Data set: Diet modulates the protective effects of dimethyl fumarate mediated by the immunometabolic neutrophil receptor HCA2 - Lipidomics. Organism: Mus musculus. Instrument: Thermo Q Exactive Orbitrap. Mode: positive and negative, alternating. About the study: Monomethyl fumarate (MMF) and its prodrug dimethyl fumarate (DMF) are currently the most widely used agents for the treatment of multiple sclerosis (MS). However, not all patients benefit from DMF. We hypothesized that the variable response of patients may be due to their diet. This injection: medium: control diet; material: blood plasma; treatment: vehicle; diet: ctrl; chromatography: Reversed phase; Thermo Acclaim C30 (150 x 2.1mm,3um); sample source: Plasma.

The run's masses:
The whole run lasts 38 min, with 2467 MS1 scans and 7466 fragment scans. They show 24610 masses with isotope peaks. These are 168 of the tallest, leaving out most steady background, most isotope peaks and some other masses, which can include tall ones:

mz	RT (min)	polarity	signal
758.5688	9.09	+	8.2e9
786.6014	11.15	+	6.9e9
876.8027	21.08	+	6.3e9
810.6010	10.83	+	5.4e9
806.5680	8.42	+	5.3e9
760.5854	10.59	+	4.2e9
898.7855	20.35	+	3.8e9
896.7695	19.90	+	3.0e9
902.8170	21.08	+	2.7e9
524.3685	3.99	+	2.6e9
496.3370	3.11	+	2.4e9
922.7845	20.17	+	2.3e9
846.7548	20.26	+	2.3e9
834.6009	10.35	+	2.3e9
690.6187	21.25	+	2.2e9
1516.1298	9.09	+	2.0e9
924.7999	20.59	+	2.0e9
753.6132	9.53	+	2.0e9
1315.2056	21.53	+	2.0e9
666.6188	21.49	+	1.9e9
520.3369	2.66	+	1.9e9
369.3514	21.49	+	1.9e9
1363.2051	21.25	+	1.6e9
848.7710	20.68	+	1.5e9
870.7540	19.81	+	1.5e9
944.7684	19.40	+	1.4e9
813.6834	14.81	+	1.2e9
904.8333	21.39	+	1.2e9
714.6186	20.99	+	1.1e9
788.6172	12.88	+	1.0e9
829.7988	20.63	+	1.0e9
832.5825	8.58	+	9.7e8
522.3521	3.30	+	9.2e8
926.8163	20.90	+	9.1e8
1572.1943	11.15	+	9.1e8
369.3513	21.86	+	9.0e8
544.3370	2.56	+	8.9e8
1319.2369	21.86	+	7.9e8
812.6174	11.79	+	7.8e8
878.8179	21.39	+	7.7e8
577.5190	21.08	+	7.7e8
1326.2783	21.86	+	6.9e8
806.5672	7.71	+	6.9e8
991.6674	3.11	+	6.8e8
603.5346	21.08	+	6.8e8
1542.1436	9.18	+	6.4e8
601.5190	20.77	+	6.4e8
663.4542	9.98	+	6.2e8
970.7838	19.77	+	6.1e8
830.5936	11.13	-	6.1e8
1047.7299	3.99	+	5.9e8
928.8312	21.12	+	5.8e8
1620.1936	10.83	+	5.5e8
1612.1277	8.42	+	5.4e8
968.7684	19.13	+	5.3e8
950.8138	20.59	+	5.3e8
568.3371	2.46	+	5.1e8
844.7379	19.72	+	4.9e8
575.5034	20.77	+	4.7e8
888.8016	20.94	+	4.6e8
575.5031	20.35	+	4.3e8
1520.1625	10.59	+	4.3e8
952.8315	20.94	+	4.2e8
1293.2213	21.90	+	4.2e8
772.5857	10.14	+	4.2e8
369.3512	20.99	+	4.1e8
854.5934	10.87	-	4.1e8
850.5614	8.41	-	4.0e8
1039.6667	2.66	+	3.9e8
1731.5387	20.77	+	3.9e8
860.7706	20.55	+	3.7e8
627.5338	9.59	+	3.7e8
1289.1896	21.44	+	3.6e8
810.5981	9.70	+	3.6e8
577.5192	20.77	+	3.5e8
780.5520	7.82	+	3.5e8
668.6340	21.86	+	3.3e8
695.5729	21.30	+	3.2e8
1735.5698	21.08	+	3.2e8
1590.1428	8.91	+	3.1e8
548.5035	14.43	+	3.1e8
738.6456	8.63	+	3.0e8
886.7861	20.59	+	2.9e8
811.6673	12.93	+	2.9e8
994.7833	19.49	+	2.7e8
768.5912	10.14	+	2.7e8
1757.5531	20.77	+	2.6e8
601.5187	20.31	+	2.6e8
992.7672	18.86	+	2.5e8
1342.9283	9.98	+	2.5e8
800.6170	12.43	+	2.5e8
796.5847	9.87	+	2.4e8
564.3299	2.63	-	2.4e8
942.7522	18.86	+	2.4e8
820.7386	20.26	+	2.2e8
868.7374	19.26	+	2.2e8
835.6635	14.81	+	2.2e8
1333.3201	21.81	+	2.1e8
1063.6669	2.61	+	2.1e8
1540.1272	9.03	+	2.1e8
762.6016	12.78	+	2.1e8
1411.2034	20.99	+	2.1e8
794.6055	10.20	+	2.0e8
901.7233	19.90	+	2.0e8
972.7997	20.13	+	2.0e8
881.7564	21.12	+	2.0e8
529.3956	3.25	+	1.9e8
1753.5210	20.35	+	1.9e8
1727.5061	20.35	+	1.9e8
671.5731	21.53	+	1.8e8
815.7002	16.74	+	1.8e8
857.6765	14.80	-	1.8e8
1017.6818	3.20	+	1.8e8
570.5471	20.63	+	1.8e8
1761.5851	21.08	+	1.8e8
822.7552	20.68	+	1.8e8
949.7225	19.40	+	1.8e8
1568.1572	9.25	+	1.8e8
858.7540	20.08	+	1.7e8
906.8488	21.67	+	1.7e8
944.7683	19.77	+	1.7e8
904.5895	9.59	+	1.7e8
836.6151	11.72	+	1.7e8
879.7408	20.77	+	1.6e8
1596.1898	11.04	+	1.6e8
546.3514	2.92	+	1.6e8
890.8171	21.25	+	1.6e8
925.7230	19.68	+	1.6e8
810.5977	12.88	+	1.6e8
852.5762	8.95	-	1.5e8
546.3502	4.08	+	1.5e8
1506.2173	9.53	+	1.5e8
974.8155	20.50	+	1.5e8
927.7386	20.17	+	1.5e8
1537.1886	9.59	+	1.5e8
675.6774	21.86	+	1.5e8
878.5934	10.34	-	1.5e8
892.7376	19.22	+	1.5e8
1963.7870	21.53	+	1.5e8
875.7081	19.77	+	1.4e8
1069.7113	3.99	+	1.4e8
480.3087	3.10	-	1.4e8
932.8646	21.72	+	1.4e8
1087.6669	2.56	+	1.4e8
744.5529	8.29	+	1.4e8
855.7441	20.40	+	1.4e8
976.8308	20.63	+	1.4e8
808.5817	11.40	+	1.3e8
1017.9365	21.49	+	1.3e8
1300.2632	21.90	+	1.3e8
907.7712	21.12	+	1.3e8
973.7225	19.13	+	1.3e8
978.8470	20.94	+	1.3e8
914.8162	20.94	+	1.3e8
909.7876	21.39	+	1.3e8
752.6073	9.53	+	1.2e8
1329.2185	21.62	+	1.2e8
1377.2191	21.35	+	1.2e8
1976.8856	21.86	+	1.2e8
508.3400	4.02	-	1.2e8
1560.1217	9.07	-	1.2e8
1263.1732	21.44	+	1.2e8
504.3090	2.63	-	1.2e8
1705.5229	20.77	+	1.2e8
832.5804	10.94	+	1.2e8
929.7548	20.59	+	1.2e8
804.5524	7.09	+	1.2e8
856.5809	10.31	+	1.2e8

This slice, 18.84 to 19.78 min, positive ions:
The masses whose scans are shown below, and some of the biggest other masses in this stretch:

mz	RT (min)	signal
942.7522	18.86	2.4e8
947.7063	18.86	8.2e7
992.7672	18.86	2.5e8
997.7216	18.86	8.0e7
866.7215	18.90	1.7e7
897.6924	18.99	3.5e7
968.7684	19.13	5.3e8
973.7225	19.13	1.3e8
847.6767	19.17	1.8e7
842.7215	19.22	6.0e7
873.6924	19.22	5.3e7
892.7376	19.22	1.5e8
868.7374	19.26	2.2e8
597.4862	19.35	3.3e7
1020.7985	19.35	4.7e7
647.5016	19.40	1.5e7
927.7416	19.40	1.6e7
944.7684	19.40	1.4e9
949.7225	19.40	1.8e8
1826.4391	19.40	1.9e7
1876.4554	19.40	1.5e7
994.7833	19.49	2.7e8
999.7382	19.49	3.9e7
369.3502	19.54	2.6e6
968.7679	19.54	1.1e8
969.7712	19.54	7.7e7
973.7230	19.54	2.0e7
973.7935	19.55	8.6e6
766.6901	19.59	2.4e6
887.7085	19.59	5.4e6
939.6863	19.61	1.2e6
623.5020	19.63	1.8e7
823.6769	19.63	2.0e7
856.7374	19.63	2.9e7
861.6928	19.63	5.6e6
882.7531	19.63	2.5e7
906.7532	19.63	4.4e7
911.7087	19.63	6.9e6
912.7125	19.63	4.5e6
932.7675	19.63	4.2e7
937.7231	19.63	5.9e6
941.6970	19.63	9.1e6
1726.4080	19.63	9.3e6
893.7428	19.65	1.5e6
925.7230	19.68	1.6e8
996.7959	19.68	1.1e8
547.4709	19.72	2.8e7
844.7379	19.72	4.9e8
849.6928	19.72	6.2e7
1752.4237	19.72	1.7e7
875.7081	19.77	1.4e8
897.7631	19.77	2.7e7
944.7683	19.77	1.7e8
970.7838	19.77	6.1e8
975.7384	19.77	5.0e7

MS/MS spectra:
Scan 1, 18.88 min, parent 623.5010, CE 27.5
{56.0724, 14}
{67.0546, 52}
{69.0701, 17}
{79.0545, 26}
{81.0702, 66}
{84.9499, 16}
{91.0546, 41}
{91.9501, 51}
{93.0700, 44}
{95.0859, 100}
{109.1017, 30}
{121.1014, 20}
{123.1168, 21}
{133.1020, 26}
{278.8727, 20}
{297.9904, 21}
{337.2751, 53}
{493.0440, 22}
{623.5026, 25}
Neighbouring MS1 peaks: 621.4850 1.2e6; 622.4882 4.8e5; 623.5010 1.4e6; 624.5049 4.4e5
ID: Ion formula C39H68NaO4+; adduct and structure open. Another ion of the same compound would help confirm this. (p = 0.95).
Peak assignments:
623.5026 C39H68NaO4+ precursor
337.2751 C21H37O3+
133.1020 C10H13+
123.1168 C9H15+
121.1014 C9H13+
109.1017 C8H13+
95.0859 C7H11+
93.0700 C7H9+
91.0546 C7H7+
81.0702 C6H9+
79.0545 C6H7+
69.0701 C5H9+
67.0546 C5H7+

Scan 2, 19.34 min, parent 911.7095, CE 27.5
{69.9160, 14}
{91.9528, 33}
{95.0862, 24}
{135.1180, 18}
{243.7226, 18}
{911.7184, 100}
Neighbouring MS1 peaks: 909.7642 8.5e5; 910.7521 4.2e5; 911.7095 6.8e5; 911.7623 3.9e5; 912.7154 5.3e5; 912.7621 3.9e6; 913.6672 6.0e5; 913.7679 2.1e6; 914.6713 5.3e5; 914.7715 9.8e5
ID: Ion formula C58H96NaO6+; adduct and structure open. Another ion of the same compound would help confirm this.

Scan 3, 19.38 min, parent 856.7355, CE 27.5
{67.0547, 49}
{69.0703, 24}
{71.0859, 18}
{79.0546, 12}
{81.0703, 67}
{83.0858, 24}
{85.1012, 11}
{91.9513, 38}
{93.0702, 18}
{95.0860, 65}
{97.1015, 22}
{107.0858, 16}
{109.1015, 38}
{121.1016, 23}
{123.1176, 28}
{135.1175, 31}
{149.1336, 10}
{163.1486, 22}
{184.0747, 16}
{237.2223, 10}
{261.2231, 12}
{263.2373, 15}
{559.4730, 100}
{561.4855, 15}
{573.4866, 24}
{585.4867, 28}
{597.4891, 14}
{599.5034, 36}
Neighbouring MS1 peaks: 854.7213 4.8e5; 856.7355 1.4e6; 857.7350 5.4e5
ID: Lipid: TG 51:5 (C54H94O6, [M+NH4]+).
Peak assignments:
599.5034 C39H67O4+
597.4891 C39H65O4+
585.4867 C38H65O4+
573.4866 C37H65O4+
561.4855 C36H65O4+
559.4730 C36H63O4+
263.2373 C18H31O+
261.2231 C18H29O+
237.2223 C16H29O+
163.1486 C12H19+
149.1336 C11H17+
135.1175 C10H15+
123.1176 C9H15+
121.1016 C9H13+
109.1015 C8H13+
107.0858 C8H11+
97.1015 C7H13+
95.0860 C7H11+
93.0702 C7H9+
85.1012 C6H13+
83.0858 C6H11+
81.0703 C6H9+
79.0546 C6H7+
71.0859 C5H11+
69.0703 C5H9+
67.0547 C5H7+

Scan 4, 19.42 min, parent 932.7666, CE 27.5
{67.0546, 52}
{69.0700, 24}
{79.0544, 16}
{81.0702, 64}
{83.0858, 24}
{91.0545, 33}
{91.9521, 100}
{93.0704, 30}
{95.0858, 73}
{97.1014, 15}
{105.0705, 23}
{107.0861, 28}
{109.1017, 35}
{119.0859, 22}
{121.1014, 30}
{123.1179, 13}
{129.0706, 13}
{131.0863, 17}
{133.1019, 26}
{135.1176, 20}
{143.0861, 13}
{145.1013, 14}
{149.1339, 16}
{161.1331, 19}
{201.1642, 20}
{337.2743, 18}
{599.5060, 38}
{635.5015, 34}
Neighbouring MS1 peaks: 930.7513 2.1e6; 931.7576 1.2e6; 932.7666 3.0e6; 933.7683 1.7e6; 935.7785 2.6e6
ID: Level 3: TG 57:9 | C60H98O6 | [M+NH4]+.
Peak assignments:
635.5015 C42H67O4+
599.5060 C39H67O4+
337.2743 C21H37O3+
201.1642 C15H21+
161.1331 C12H17+
149.1339 C11H17+
145.1013 C11H13+
143.0861 C11H11+
135.1176 C10H15+
133.1019 C10H13+
131.0863 C10H11+
129.0706 C10H9+
123.1179 C9H15+
121.1014 C9H13+
119.0859 C9H11+
109.1017 C8H13+
107.0861 C8H11+
105.0705 C8H9+
97.1014 C7H13+
95.0858 C7H11+
93.0704 C7H9+
91.0545 C7H7+
83.0858 C6H11+
81.0702 C6H9+
79.0544 C6H7+
69.0700 C5H9+
67.0546 C5H7+

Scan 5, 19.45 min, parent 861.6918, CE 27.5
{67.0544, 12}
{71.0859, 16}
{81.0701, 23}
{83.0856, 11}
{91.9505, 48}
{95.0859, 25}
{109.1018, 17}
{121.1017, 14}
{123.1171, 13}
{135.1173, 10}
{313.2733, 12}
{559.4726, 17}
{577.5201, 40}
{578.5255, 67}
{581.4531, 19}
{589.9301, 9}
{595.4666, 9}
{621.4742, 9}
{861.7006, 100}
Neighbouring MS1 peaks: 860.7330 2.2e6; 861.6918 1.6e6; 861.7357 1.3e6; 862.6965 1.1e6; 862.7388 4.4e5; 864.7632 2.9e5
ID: Elutes with scan 3, and together they fit one molecule, C54H94O6, as [M+NH4]+ there and [M+Na]+ here. So this ion is probably C54H94NaO6+.
Peak assignments:
861.7006 C54H94NaO6+ precursor
581.4531 C36H62NaO4+
313.2733 C19H37O3+
135.1173 C10H15+
123.1171 C9H15+
121.1017 C9H13+
109.1018 C8H13+
95.0859 C7H11+
83.0856 C6H11+
81.0701 C6H9+
71.0859 C5H11+
67.0544 C5H7+

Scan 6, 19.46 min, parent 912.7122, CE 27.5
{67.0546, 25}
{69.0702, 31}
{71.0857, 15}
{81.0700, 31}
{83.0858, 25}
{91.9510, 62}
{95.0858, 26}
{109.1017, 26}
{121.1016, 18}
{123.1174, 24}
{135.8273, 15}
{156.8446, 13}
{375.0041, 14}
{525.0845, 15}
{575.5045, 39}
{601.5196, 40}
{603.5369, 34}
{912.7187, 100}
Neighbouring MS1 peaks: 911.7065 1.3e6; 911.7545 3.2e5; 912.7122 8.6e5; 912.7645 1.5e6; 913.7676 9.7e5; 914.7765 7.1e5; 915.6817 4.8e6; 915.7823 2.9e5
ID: Small ions: 123.1174 C9H15+, 121.1016 C9H13+, 109.1017 C8H13+, 95.0858 C7H11+, 83.0858 C6H11+, 81.0700 C6H9+, 71.0857 C5H11+, 69.0702 C5H9+, 67.0546 C5H7+. Formula: undetermined. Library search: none. The spectrum may be mixed.

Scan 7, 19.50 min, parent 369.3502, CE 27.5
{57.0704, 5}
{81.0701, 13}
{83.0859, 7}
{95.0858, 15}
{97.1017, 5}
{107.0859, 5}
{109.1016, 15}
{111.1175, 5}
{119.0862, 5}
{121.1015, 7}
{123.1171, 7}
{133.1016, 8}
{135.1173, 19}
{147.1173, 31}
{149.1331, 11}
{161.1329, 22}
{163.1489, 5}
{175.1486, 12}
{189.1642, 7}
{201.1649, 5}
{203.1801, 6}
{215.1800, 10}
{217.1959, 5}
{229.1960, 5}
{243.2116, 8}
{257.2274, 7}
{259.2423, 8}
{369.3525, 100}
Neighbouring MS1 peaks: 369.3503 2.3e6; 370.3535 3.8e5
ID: Ion formula C27H45+; adduct and structure open. (p = 1.00).
Peak assignments:
369.3525 C27H45+ precursor
259.2423 C19H31+
257.2274 C19H29+
243.2116 C18H27+
229.1960 C17H25+
217.1959 C16H25+
215.1800 C16H23+
203.1801 C15H23+
201.1649 C15H21+
189.1642 C14H21+
175.1486 C13H19+
163.1489 C12H19+
161.1329 C12H17+
149.1331 C11H17+
147.1173 C11H15+
135.1173 C10H15+
133.1016 C10H13+
123.1171 C9H15+
121.1015 C9H13+
119.0862 C9H11+
111.1175 C8H15+
109.1016 C8H13+
107.0859 C8H11+
97.1017 C7H13+
95.0858 C7H11+
83.0859 C6H11+
81.0701 C6H9+
57.0704 C4H9+

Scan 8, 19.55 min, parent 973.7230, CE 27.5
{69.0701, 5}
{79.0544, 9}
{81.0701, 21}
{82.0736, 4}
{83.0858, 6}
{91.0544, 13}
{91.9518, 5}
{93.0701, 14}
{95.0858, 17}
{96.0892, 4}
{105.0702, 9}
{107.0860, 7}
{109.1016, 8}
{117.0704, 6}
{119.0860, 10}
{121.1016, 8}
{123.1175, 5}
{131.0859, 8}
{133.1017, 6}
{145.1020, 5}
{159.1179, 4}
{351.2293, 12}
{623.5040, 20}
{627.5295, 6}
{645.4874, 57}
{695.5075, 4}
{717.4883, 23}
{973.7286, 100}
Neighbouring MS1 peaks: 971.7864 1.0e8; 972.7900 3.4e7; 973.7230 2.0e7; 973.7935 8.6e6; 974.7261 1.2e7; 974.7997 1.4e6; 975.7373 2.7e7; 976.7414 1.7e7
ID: Best ion formula, uncertain: C63H98NaO6+.
Peak assignments:
973.7286 C63H98NaO6+ precursor
717.4883 C47H66NaO4+
351.2293 C22H32NaO2+
159.1179 C12H15+
145.1020 C11H13+
133.1017 C10H13+
131.0859 C10H11+
123.1175 C9H15+
121.1016 C9H13+
119.0860 C9H11+
117.0704 C9H9+
109.1016 C8H13+
107.0860 C8H11+
105.0702 C8H9+
95.0858 C7H11+
93.0701 C7H9+
91.0544 C7H7+
83.0858 C6H11+
81.0701 C6H9+
79.0544 C6H7+
69.0701 C5H9+

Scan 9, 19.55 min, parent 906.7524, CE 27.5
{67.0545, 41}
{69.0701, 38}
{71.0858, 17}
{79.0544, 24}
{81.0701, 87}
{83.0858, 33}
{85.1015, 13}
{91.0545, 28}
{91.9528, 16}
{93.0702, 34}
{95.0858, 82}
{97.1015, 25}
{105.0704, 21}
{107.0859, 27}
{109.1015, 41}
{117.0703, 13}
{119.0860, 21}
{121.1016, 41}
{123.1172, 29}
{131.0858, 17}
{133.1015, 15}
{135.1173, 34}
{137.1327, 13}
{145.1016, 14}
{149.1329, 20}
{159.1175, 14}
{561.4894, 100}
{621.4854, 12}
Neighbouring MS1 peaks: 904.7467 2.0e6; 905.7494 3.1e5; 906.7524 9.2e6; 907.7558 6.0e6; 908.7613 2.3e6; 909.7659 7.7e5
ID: [M+NH4]+ of TG 55:8, C58H96O6 (rule-based lipid annotation). Sum composition; the individual chains are not resolved.
Peak assignments:
621.4854 C41H65O4+
561.4894 C36H65O4+
159.1175 C12H15+
149.1329 C11H17+
145.1016 C11H13+
137.1327 C10H17+
135.1173 C10H15+
133.1015 C10H13+
131.0858 C10H11+
123.1172 C9H15+
121.1016 C9H13+
119.0860 C9H11+
117.0703 C9H9+
109.1015 C8H13+
107.0859 C8H11+
105.0704 C8H9+
97.1015 C7H13+
95.0858 C7H11+
93.0702 C7H9+
91.0545 C7H7+
85.1015 C6H13+
83.0858 C6H11+
81.0701 C6H9+
79.0544 C6H7+
71.0858 C5H11+
69.0701 C5H9+
67.0545 C5H7+

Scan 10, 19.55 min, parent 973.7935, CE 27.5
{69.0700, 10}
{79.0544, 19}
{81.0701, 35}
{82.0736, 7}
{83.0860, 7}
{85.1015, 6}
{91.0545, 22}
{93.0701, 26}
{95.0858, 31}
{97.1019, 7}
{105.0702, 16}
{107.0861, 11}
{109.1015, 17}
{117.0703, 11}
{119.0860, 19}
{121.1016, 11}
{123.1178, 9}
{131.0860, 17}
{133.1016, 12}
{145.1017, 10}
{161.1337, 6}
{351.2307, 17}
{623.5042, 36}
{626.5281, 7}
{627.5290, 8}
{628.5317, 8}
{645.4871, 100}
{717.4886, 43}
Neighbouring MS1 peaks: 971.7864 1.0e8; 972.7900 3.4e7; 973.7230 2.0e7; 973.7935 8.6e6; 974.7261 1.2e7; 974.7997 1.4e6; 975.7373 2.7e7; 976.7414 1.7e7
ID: Small ions: 161.1337 C12H17+, 145.1017 C11H13+, 133.1016 C10H13+, 131.0860 C10H11+, 123.1178 C9H15+, 121.1016 C9H13+, 119.0860 C9H11+, 117.0703 C9H9+, 109.1015 C8H13+, 107.0861 C8H11+, 105.0702 C8H9+, 97.1019 C7H13+, 95.0858 C7H11+, 93.0701 C7H9+, 91.0545 C7H7+, 85.1015 C6H13+, 83.0860 C6H11+, 81.0701 C6H9+, 79.0544 C6H7+, 69.0700 C5H9+. Formula: undetermined. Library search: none. The spectrum may be mixed.

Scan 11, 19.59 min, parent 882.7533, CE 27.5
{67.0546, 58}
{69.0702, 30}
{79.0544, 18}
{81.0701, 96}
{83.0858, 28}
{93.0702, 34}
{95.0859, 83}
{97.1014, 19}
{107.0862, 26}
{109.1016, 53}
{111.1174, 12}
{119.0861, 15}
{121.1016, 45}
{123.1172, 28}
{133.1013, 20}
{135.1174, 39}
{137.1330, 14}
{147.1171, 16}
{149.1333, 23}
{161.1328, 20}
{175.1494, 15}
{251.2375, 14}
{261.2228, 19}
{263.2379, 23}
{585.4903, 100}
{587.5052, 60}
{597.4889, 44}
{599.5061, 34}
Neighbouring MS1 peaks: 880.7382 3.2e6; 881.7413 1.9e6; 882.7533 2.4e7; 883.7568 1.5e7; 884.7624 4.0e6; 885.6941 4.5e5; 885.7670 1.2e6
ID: Lipid: TG 53:6 (C56H96O6, [M+NH4]+).
Peak assignments:
599.5061 C39H67O4+
597.4889 C39H65O4+
587.5052 C38H67O4+
585.4903 C38H65O4+
263.2379 C18H31O+
261.2228 C18H29O+
251.2375 C17H31O+
175.1494 C13H19+
161.1328 C12H17+
149.1333 C11H17+
147.1171 C11H15+
137.1330 C10H17+
135.1174 C10H15+
133.1013 C10H13+
123.1172 C9H15+
121.1016 C9H13+
119.0861 C9H11+
111.1174 C8H15+
109.1016 C8H13+
107.0862 C8H11+
97.1014 C7H13+
95.0859 C7H11+
93.0702 C7H9+
83.0858 C6H11+
81.0701 C6H9+
79.0544 C6H7+
69.0702 C5H9+
67.0546 C5H7+

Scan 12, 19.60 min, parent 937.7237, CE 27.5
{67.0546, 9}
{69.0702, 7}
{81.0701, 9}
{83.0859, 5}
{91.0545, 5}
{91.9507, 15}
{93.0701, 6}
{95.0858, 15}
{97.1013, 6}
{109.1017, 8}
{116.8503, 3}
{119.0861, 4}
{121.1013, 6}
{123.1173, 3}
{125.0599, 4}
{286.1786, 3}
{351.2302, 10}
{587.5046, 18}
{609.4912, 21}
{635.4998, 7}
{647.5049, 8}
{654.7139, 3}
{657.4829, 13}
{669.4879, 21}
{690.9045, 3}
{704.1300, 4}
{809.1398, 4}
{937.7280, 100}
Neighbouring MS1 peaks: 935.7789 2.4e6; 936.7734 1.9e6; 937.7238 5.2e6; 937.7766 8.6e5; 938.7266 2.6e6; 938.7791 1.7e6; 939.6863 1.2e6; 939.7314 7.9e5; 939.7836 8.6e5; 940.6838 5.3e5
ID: Comes out with scan 4, and together they fit one molecule, C60H98O6, as [M+NH4]+ there and [M+Na]+ here. That would make the ion C60H98NaO6+.
Peak assignments:
937.7280 C60H98NaO6+ precursor
657.4829 C42H66NaO4+
635.4998 C40H68NaO4+
351.2302 C22H32NaO2+
125.0599 C7H9O2+
123.1173 C9H15+
121.1013 C9H13+
119.0861 C9H11+
109.1017 C8H13+
97.1013 C7H13+
95.0858 C7H11+
93.0701 C7H9+
91.0545 C7H7+
83.0859 C6H11+
81.0701 C6H9+
69.0702 C5H9+
67.0546 C5H7+

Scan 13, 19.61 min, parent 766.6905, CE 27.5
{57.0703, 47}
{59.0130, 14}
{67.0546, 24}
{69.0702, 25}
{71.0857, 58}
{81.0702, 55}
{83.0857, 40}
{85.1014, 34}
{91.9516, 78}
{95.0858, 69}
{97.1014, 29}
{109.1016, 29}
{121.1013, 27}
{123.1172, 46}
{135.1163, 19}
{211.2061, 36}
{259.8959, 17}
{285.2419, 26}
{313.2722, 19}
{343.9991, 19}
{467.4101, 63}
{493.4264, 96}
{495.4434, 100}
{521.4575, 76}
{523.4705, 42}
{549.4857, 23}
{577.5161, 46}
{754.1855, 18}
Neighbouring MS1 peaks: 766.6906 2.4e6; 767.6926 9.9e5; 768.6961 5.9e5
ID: Level 3: TG 44:1 | C47H88O6 | [M+NH4]+.
Peak assignments:
549.4857 C35H65O4+
523.4705 C33H63O4+
521.4575 C33H61O4+
495.4434 C31H59O4+
493.4264 C31H57O4+
467.4101 C29H55O4+
285.2419 C17H33O3+
211.2061 C14H27O+
135.1163 C10H15+
123.1172 C9H15+
121.1013 C9H13+
109.1016 C8H13+
97.1014 C7H13+
95.0858 C7H11+
85.1014 C6H13+
83.0857 C6H11+
81.0702 C6H9+
71.0857 C5H11+
69.0702 C5H9+
67.0546 C5H7+
59.0130 C2H3O2+
57.0703 C4H9+

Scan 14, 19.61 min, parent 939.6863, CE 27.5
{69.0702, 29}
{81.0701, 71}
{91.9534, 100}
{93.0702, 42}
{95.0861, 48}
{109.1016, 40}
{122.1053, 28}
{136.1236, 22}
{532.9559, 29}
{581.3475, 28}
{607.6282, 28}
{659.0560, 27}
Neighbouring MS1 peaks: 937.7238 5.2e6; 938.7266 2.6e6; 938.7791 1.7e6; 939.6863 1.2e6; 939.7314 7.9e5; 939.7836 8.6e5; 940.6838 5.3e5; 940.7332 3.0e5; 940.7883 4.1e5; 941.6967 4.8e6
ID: Best ion formula, uncertain: C59H96KO6+. Another ion of the same compound would help confirm this. The spectrum may be mixed.

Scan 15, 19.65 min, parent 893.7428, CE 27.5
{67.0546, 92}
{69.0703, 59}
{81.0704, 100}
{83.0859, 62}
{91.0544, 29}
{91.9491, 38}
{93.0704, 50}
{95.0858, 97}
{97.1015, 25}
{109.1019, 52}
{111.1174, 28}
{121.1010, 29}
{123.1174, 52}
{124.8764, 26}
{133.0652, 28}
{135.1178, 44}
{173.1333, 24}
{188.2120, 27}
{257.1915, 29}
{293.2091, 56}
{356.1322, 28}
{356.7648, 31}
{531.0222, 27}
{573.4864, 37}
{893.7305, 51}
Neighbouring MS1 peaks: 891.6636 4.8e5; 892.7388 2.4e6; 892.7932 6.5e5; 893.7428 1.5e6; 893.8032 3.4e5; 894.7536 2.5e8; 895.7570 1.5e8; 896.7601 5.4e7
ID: Best ion formula, uncertain: C57H98NO6+.

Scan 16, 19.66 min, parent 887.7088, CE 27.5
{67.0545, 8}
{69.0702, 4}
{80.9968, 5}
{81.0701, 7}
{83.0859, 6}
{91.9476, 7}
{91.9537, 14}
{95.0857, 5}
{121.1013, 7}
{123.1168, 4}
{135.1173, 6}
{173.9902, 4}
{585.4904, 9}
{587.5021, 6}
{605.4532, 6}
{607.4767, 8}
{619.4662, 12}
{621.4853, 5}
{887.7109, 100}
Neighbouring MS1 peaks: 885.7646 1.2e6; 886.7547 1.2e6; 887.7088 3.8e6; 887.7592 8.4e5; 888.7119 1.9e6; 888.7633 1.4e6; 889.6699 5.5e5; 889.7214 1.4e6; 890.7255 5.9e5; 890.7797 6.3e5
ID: Comes out with scan 11, and the two masses fit one molecule, C56H96O6, as [M+NH4]+ there and [M+Na]+ here. That would make the ion C56H96NaO6+.
Peak assignments:
887.7109 C56H96NaO6+ precursor
607.4767 C40H63O4+
605.4532 C38H62NaO4+
135.1173 C10H15+
123.1168 C9H15+
121.1013 C9H13+
95.0857 C7H11+
83.0859 C6H11+
81.0701 C6H9+
80.9968 C4HO2+
69.0702 C5H9+
67.0545 C5H7+

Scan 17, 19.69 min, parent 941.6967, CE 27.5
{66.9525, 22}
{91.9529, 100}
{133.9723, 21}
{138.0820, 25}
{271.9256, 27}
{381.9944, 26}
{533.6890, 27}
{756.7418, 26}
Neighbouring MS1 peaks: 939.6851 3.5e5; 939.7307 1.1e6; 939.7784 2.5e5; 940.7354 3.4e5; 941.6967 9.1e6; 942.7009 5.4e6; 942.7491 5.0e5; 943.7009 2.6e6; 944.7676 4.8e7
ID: Ion formula C59H98KO6+; adduct and structure open. Another ion of the same compound would help confirm this. Much of the strong signal is not assigned to this ion.

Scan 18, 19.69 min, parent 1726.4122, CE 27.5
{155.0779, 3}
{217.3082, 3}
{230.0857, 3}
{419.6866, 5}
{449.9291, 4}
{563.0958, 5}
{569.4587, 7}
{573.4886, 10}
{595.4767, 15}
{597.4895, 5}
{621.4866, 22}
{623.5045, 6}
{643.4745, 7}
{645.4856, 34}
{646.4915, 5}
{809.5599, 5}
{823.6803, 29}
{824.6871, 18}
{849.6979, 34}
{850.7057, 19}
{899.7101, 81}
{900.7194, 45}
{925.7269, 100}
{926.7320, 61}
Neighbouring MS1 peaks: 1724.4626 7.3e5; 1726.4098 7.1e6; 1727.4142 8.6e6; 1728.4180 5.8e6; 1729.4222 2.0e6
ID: Best ion formula, uncertain: C112H189O12+. Another ion of the same compound would help confirm this. Much of the strong signal is not assigned to this ion.

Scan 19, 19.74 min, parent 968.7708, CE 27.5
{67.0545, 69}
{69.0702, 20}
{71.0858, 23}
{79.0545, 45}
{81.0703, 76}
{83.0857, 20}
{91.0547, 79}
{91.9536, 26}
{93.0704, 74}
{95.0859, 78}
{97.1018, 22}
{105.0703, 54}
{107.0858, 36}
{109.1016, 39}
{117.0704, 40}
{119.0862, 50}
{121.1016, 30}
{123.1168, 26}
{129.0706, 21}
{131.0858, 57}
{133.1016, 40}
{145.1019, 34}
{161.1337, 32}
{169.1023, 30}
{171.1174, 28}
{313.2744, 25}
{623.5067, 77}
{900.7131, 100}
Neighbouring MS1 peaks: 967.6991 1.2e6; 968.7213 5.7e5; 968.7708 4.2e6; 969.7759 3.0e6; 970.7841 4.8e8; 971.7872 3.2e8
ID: Ion formula C63H102NO6+; adduct and structure open. (p = 0.98). Class: Glycerolipids. This scan alone may not settle the call.
Peak assignments:
900.7131 C58H94NO6+ (loss of C5H8)
623.5067 C41H67O4+
313.2744 C19H37O3+
171.1174 C13H15+
169.1023 C13H13+
161.1337 C12H17+
145.1019 C11H13+
133.1016 C10H13+
131.0858 C10H11+
129.0706 C10H9+
123.1168 C9H15+
121.1016 C9H13+
119.0862 C9H11+
117.0704 C9H9+
109.1016 C8H13+
107.0858 C8H11+
105.0703 C8H9+
97.1018 C7H13+
95.0859 C7H11+
93.0704 C7H9+
91.0547 C7H7+
83.0857 C6H11+
81.0703 C6H9+
79.0545 C6H7+
71.0858 C5H11+
69.0702 C5H9+
67.0545 C5H7+

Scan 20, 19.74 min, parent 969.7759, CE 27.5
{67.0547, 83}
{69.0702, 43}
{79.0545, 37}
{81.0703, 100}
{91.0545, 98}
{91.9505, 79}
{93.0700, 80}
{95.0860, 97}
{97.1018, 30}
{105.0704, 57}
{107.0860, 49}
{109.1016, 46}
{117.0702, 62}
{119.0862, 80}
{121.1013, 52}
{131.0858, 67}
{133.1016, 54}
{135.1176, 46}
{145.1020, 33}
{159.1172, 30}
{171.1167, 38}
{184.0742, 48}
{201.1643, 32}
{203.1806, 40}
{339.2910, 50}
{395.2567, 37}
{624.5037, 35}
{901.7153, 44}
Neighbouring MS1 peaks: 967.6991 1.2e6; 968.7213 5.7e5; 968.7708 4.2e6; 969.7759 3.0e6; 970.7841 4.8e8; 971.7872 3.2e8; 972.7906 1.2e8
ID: Precursor loses C5H8 to 901.7153. Small ions: 159.1172 C12H15+, 145.1020 C11H13+, 135.1176 C10H15+, 133.1016 C10H13+, 131.0858 C10H11+, 121.1013 C9H13+, 119.0862 C9H11+, 117.0702 C9H9+, 109.1016 C8H13+, 107.0860 C8H11+, 105.0704 C8H9+, 97.1018 C7H13+, 95.0860 C7H11+, 93.0700 C7H9+, 91.0545 C7H7+, 81.0703 C6H9+, 79.0545 C6H7+, 69.0702 C5H9+, 67.0547 C5H7+. Formula: undetermined. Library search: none.

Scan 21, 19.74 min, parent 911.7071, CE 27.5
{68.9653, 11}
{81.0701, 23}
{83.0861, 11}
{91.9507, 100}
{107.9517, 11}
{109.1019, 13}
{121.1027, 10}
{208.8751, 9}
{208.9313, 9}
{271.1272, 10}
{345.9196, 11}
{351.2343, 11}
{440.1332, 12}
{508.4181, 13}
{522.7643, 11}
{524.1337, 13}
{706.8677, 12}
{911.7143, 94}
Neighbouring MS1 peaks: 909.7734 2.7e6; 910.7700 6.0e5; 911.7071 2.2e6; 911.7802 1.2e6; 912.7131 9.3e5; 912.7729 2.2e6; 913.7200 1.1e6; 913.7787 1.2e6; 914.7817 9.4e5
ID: Elutes with scan 9, and together they fit one molecule, C58H96O6, as [M+NH4]+ there and [M+Na]+ here. So this ion is probably C58H96NaO6+.

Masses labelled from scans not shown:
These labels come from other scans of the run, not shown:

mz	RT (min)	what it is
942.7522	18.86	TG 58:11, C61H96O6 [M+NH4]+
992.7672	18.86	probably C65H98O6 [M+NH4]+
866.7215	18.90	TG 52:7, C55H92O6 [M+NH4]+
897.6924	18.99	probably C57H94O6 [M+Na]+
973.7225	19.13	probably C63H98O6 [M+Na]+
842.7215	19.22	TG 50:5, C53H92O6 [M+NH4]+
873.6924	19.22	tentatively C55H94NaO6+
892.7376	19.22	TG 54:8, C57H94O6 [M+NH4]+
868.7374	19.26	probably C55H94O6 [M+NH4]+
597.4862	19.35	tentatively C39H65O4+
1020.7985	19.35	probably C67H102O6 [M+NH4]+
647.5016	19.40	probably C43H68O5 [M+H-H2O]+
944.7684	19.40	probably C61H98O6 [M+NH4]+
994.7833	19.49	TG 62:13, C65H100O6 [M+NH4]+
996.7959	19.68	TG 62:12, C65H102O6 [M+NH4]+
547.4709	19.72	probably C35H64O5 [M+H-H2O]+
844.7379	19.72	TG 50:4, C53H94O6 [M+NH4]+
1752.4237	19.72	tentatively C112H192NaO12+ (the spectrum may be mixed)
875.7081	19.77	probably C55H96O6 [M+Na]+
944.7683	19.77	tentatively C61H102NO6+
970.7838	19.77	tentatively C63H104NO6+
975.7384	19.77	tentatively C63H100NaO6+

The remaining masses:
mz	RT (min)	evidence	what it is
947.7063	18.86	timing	probably [M+Na]+ of the molecule that gives 942.7522 (TG 58:11)
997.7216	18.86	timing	probably [M+Na]+ of the molecule that gives 992.7672 (C65H98O6)
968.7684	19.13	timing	probably [M+NH4]+ of the molecule that gives 973.7225 (C63H98O6)
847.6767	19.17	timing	probably [M+Na]+ of the molecule that gives 842.7215 (TG 50:5)
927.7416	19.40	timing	probably [M+H]+ of the molecule that gives 944.7684 (C61H98O6)
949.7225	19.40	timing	probably [M+Na]+ of the molecule that gives 944.7684 (C61H98O6)
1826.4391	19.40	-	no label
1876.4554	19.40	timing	probably [2M+Na]+ of the molecule that gives 944.7684 (C61H98O6)
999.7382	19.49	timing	probably [M+Na]+ of the molecule that gives 994.7833 (TG 62:13)
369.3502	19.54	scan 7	C27H45+
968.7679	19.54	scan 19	probably C63H102NO6+
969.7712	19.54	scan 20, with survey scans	probably an isotope peak of 968.7679
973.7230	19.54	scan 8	tentatively C63H98NaO6+
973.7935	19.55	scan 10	no label
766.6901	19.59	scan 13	TG 44:1, C47H88O6 [M+NH4]+
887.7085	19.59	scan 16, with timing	probably [M+Na]+ of the molecule that gives 882.7531 (TG 53:6)
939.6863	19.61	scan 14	tentatively C59H96KO6+ (the spectrum may be mixed)
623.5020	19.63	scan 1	probably C39H68NaO4+
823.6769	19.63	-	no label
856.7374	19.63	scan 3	TG 51:5, C54H94O6 [M+NH4]+
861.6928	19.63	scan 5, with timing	probably [M+Na]+ of the molecule that gives 856.7374 (TG 51:5)
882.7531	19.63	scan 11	TG 53:6, C56H96O6 [M+NH4]+
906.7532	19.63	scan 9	TG 55:8, C58H96O6 [M+NH4]+
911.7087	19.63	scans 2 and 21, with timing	probably [M+Na]+ of the molecule that gives 906.7532 (TG 55:8)
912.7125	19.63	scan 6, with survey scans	probably an isotope peak of 911.7087
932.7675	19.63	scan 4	TG 57:9, C60H98O6 [M+NH4]+
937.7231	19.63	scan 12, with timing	probably [M+Na]+ of the molecule that gives 932.7675 (TG 57:9)
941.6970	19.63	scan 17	probably C59H98KO6+ (the spectrum may be mixed)
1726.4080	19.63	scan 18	tentatively C112H189O12+ (the spectrum may be mixed)
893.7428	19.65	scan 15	perhaps an isotope peak of C57H98NO6+
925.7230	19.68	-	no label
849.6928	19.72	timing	probably [M+Na]+ of the molecule that gives 844.7379 (TG 50:4)
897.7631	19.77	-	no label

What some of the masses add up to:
- At 18.86 min, 2 masses probably come from one molecule, TG 58:11 (C61H96O6): 942.7522 [M+NH4]+ and 947.7063 [M+Na]+.
- At 18.86 min, 2 masses probably come from one molecule, C65H98O6: 992.7672 [M+NH4]+ and 997.7216 [M+Na]+.
- At 19.13 min, 2 masses probably come from one molecule, C63H98O6: 973.7225 [M+Na]+ and 968.7684 [M+NH4]+.
- At 19.22 min, 2 masses probably come from one molecule, TG 50:5 (C53H92O6): 842.7215 [M+NH4]+ and 847.6767 [M+Na]+.
- At 19.40 min, 4 masses probably come from one molecule, C61H98O6: 944.7684 [M+NH4]+, 927.7416 [M+H]+, 949.7225 [M+Na]+ and 1876.4554 [2M+Na]+.
- At 19.49 min, 2 masses probably come from one molecule, TG 62:13 (C65H100O6): 994.7833 [M+NH4]+ and 999.7382 [M+Na]+.
- At 19.63 min, 2 masses probably come from one molecule, TG 55:8 (C58H96O6): 906.7532 [M+NH4]+ and 911.7087 [M+Na]+.
- At 19.63 min, 2 masses probably come from one molecule, TG 57:9 (C60H98O6): 932.7675 [M+NH4]+ and 937.7231 [M+Na]+.
- At 19.63 min, 2 masses probably come from one molecule, TG 51:5 (C54H94O6): 856.7374 [M+NH4]+ and 861.6928 [M+Na]+.
- At 19.63 min, 2 masses probably come from one molecule, TG 53:6 (C56H96O6): 882.7531 [M+NH4]+ and 887.7085 [M+Na]+.
- At 19.72 min, 2 masses probably come from one molecule, TG 50:4 (C53H94O6): 844.7379 [M+NH4]+ and 849.6928 [M+Na]+.